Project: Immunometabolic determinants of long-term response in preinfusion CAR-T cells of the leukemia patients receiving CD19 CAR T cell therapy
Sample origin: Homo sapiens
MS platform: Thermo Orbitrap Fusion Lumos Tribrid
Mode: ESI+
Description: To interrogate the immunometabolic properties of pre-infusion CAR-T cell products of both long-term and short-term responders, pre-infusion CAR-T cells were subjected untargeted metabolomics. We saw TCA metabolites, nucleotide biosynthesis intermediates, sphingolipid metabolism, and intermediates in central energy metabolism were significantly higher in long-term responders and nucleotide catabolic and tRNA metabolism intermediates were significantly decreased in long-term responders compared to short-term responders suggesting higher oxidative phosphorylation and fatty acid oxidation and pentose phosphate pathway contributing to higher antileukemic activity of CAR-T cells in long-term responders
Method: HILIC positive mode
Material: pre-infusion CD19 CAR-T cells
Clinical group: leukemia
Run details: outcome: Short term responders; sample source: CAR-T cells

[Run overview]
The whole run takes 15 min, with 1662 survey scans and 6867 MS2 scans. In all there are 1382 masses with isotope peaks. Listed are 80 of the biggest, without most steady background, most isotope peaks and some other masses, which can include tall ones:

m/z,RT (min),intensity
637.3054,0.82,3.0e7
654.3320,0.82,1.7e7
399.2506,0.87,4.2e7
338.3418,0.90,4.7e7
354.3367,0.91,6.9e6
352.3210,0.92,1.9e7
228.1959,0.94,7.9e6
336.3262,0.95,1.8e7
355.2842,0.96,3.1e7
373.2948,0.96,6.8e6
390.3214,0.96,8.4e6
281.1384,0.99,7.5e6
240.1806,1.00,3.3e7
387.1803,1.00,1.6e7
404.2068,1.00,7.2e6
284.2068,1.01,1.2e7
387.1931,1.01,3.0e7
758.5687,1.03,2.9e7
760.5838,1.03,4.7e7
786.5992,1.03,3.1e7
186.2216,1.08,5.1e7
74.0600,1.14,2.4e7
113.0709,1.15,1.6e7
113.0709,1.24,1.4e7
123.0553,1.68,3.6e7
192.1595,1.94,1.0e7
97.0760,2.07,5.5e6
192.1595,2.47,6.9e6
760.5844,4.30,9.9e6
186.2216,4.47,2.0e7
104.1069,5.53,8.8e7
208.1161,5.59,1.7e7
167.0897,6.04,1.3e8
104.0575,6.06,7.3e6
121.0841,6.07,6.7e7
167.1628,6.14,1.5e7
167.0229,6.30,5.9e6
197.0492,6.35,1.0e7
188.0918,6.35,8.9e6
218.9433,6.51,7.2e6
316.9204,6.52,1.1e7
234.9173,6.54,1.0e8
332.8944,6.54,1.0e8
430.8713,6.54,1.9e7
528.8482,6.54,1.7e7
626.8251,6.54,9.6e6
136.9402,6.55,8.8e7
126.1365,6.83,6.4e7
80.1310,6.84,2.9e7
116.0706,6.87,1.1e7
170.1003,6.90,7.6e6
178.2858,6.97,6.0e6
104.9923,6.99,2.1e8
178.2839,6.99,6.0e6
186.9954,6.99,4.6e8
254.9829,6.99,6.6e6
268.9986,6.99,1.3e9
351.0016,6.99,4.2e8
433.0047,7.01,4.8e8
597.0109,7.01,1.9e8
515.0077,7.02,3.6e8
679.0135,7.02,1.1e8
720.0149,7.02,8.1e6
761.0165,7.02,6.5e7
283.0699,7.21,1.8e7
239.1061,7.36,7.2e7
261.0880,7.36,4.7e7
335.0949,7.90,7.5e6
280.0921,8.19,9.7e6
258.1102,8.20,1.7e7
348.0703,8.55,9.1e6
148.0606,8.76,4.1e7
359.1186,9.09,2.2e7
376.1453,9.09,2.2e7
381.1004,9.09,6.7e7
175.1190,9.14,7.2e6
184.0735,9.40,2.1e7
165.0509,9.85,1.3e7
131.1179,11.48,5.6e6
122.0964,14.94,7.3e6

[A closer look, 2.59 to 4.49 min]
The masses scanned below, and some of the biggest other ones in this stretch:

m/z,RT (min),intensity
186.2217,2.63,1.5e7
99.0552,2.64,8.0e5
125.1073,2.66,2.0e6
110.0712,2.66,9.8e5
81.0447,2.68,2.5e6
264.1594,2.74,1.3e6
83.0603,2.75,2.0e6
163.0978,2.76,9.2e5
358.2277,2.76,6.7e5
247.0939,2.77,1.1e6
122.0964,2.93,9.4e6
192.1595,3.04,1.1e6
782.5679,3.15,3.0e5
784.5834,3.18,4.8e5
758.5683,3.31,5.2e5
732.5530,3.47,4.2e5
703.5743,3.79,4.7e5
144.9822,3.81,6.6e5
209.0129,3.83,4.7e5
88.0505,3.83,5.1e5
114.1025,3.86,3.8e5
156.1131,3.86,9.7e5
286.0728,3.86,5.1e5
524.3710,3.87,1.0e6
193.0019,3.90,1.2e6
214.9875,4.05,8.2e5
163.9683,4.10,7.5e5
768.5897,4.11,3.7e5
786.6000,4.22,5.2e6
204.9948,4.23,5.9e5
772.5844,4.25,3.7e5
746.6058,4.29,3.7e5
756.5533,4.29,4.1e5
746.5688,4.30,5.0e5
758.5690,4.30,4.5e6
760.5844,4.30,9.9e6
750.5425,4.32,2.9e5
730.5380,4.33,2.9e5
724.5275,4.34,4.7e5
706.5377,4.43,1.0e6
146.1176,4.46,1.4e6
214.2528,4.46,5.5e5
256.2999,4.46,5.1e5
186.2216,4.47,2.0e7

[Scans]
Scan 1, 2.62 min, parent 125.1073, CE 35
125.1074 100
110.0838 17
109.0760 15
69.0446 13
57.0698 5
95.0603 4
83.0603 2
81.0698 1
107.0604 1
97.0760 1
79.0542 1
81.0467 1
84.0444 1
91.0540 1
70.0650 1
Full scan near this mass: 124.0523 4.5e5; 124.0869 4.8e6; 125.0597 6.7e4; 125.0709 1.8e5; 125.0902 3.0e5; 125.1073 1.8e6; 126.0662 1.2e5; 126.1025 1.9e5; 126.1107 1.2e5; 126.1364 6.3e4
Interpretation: The ion is C7H13N2+.
Annotated peaks:
m/z 57.0698 C4H9+ (loss of C3H4N2)
m/z 69.0446 C3H5N2+ (loss of C4H8)
m/z 81.0698 C6H9+ (loss of CH4N2)
m/z 83.0603 C4H7N2+ (loss of C3H6)
m/z 95.0603 C5H7N2+ (loss of C2H6)
m/z 109.0760 C6H9N2+ (loss of CH4)
m/z 125.1074 precursor

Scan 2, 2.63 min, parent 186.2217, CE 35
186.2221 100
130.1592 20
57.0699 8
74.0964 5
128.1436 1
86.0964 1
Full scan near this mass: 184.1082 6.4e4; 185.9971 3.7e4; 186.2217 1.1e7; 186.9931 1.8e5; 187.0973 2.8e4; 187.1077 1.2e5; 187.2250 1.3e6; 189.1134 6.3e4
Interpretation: Neutral formula C12H27N ([M+H]+); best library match Tributylamine, SMILES CCCCN(CCCC)CCCC. Isomers are not excluded.
Annotated peaks:
m/z 57.0699 C4H9+ (piece *CCCC)
m/z 74.0964 C4H12N+
m/z 86.0964 C5H12N+
m/z 128.1436 C8H18N+ (piece *N(CCCC)CCCC)
m/z 130.1592 C8H20N+ (piece *N(CCCC)CCCC)
m/z 186.2221 precursor

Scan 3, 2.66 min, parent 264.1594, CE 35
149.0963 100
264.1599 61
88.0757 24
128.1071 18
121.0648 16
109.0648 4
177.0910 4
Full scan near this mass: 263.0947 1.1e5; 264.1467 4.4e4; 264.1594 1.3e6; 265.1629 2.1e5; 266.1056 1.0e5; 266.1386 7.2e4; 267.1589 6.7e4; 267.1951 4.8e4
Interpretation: The ion is C15H22NO3+. Likely class: Organooxygen compounds.
Annotated peaks:
m/z 88.0757 C4H10NO+
m/z 109.0648 C7H9O+
m/z 121.0648 C8H9O+
m/z 128.1071 C7H14NO+
m/z 149.0963 C10H13O+
m/z 177.0910 C11H13O2+ (loss of C4H9NO)
m/z 264.1599 precursor

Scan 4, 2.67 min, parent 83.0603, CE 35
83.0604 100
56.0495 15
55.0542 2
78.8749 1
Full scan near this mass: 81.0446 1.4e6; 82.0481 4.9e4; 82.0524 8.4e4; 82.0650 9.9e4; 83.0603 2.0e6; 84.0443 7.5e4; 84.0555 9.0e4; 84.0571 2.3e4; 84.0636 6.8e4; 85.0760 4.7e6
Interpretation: The ion is C4H7N2+. May be an in-source fragment.
Annotated peaks:
m/z 56.0495 C3H6N+ (loss of HCN)
m/z 83.0604 precursor

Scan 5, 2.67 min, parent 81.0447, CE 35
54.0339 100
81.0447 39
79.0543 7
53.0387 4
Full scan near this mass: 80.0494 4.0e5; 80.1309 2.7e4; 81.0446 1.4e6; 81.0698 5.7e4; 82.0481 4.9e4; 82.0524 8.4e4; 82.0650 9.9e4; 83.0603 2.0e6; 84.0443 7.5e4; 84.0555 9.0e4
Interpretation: The ion is C4H5N2+.
Annotated peaks:
m/z 54.0339 C3H4N+ (loss of HCN)
m/z 81.0447 precursor

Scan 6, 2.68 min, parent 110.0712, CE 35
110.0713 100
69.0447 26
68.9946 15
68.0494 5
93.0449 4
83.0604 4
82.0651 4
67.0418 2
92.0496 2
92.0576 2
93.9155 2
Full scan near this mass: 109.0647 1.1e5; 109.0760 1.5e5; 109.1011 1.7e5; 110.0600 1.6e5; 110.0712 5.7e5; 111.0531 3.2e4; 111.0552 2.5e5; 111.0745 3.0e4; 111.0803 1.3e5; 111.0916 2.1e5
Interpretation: The ion is C5H8N3+.
Annotated peaks:
m/z 68.0494 C4H6N+ (loss of CH2N2)
m/z 69.0447 C3H5N2+ (loss of C2H3N)
m/z 83.0604 C4H7N2+ (loss of HCN)
m/z 93.0449 C5H5N2+ (loss of NH3)
m/z 110.0713 precursor

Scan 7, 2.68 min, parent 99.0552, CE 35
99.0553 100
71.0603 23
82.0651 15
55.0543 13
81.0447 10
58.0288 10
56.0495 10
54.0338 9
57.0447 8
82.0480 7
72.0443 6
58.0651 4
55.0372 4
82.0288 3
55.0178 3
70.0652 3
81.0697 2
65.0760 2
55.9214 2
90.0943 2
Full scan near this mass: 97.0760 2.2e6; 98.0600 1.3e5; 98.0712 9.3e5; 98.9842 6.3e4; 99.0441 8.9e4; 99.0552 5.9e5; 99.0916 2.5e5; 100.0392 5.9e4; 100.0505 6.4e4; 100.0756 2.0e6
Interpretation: The ion is C4H7N2O+.
Annotated peaks:
m/z 54.0338 C3H4N+ (loss of CH3NO)
m/z 55.0178 C3H3O+ (loss of CH4N2)
m/z 56.0495 C3H6N+ (loss of HNCO)
m/z 57.0447 C2H5N2+ (loss of C2H2O)
m/z 58.0288 C2H4NO+ (loss of C2H3N)
m/z 71.0603 C3H7N2+ (loss of CO)
m/z 72.0443 C3H6NO+ (loss of HCN)
m/z 81.0447 C4H5N2+ (loss of H2O)
m/z 82.0288 C4H4NO+ (loss of NH3)
m/z 99.0553 precursor

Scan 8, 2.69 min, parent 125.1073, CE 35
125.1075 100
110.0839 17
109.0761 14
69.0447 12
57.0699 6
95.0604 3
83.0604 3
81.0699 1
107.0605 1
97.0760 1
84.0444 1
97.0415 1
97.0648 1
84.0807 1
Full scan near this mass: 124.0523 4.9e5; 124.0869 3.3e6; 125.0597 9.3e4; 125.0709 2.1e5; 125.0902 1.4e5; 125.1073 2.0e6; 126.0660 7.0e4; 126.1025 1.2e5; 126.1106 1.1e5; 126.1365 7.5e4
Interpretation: The ion is C7H13N2+.
Annotated peaks:
m/z 57.0699 C4H9+ (loss of C3H4N2)
m/z 69.0447 C3H5N2+ (loss of C4H8)
m/z 81.0699 C6H9+ (loss of CH4N2)
m/z 83.0604 C4H7N2+ (loss of C3H6)
m/z 95.0604 C5H7N2+ (loss of C2H6)
m/z 109.0761 C6H9N2+ (loss of CH4)
m/z 125.1075 precursor

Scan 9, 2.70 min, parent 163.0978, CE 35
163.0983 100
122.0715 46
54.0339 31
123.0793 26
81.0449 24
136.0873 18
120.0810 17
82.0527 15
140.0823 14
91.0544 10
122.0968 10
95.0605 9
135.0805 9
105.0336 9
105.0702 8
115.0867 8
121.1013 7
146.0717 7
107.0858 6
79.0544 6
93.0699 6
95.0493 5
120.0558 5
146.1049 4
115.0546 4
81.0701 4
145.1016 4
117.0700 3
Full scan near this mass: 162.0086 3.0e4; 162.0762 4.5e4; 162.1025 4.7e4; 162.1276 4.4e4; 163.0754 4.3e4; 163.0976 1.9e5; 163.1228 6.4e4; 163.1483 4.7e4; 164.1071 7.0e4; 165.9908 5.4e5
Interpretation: The ion is C8H11N4+.
Annotated peaks:
m/z 54.0339 C3H4N+
m/z 79.0544 C6H7+ (loss of C2H4N4)
m/z 81.0449 C4H5N2+ (loss of C4H6N2)
m/z 81.0701 C6H9+ (loss of C2H2N4)
m/z 95.0605 C5H7N2+ (loss of C3H4N2)
m/z 120.0558 C6H6N3+ (loss of C2H5N)
m/z 122.0715 C6H8N3+ (loss of C2H3N)
m/z 123.0793 C6H9N3+•
m/z 136.0873 C7H10N3+ (loss of HCN)
m/z 146.0717 C8H8N3+ (loss of NH3)
m/z 163.0983 precursor

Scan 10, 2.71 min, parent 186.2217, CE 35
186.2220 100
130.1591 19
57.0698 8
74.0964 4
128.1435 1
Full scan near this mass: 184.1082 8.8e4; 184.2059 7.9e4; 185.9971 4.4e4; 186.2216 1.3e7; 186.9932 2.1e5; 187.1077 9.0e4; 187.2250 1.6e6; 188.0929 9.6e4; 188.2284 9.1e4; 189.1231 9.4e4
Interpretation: C12H27N, seen as [M+H]+. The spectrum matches Tributylamine, CCCCN(CCCC)CCCC (MSI level 2). Stereochemistry is not determined.
Annotated peaks:
m/z 57.0698 C4H9+ (piece *CCCC)
m/z 74.0964 C4H12N+
m/z 128.1435 C8H18N+ (piece *N(CCCC)CCCC)
m/z 130.1591 C8H20N+ (piece *N(CCCC)CCCC)
m/z 186.2220 precursor

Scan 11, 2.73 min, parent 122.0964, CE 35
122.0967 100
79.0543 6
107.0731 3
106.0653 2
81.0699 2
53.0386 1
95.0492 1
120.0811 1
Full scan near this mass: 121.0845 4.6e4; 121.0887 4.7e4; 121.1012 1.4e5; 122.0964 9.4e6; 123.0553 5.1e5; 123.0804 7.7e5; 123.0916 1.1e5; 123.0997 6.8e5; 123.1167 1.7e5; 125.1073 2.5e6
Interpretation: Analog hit: 3,5-Dimethylpyridine | Cc1cncc(C)c1 | [M+H]+ | delta +14.0157 | +CH2. That gives C8H11N ([M+H]+). Most simply one more CH2 (methylated form or homolog), position undetermined. The formula is firmer than the structure.
Annotated peaks:
m/z 53.0386 C4H5+ (loss of C4H7N)
m/z 79.0543 C6H7+ (loss of C2H5N)
m/z 81.0699 C6H9+ (loss of C2H3N)
m/z 106.0653 C7H8N+ (loss of CH4)
m/z 107.0731 C7H9N+•
m/z 122.0967 precursor

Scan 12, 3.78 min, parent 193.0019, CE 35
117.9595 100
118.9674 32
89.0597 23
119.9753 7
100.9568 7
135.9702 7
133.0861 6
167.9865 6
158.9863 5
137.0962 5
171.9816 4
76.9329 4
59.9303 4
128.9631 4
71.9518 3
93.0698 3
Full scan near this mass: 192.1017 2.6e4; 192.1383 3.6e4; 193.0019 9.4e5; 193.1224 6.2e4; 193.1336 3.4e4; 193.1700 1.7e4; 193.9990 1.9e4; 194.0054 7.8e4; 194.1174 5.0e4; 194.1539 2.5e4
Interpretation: Likely inorganic or metal-containing ion.

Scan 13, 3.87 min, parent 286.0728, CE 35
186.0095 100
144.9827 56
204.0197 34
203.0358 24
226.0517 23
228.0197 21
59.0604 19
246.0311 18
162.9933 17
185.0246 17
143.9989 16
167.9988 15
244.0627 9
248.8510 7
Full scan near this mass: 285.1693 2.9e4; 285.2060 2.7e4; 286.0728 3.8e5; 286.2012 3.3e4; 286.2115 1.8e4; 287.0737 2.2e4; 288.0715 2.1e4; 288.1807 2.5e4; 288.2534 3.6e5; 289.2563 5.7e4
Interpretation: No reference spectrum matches. Formula: undetermined. Losses from the precursor: C2H4O2 to 226.0517. By mass alone: 59.0604 C2H7N2+.

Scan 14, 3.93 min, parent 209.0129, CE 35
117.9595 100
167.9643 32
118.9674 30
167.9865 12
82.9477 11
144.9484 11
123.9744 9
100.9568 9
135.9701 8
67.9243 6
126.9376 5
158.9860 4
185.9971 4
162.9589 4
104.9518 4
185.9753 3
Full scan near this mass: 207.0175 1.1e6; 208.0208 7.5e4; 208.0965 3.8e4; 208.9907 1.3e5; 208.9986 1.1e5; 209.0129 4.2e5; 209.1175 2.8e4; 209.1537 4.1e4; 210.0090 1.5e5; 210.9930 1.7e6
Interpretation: Likely inorganic or metal-containing ion.

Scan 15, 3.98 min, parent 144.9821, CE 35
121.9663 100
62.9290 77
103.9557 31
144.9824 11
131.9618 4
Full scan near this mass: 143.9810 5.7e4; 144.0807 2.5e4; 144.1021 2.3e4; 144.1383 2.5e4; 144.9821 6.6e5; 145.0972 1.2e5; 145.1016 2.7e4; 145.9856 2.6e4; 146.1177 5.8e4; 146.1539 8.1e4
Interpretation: Likely inorganic or metal-containing ion.

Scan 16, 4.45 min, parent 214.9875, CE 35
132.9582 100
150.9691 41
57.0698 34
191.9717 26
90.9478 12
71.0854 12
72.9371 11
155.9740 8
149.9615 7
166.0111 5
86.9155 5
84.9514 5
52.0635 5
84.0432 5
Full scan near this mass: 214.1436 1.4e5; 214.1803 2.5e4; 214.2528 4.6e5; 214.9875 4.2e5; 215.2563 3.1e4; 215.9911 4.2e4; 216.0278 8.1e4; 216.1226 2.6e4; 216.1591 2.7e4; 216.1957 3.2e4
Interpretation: Likely inorganic or metal-containing ion. The spectrum may be mixed.

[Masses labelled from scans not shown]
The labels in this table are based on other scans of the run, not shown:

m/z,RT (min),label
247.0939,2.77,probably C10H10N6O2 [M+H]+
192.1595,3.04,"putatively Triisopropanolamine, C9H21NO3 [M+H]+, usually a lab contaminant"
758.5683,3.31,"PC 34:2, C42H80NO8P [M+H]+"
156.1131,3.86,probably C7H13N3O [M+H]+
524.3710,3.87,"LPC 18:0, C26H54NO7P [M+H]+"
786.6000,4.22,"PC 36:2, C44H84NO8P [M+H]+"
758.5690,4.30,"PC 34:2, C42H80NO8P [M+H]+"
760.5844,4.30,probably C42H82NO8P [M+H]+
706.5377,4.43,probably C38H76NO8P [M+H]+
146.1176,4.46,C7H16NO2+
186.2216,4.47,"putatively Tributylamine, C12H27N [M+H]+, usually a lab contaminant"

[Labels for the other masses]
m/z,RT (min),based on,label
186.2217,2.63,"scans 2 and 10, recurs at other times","putatively Tributylamine, C12H27N [M+H]+, usually a lab contaminant (perhaps background, or a peak's tail)"
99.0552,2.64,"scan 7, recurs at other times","C4H7N2O+ (perhaps background, or a peak's tail)"
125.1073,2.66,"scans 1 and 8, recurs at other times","C7H13N2+ (perhaps background, or a peak's tail)"
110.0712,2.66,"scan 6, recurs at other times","C5H8N3+ (perhaps background, or a peak's tail)"
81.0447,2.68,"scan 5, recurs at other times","C4H5N2+ (perhaps background, or a peak's tail)"
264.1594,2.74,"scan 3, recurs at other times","C15H22NO3+ (perhaps background, or a peak's tail)"
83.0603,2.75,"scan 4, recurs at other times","C4H7N2+ (perhaps background, or a peak's tail)"
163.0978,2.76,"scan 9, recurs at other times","C8H11N4+ (perhaps background, or a peak's tail)"
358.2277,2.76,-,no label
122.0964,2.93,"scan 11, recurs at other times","probably C8H11N [M+H]+ (perhaps background, or a peak's tail)"
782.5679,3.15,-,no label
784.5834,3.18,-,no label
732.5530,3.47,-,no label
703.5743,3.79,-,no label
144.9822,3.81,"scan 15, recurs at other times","probably an inorganic or metal-containing ion (perhaps background, or a peak's tail)"
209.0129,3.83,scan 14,probably an inorganic or metal-containing ion
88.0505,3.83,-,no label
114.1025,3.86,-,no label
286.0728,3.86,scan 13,no label
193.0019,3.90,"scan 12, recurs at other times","probably an inorganic or metal-containing ion (perhaps background, or a peak's tail)"
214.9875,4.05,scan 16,probably an inorganic or metal-containing ion
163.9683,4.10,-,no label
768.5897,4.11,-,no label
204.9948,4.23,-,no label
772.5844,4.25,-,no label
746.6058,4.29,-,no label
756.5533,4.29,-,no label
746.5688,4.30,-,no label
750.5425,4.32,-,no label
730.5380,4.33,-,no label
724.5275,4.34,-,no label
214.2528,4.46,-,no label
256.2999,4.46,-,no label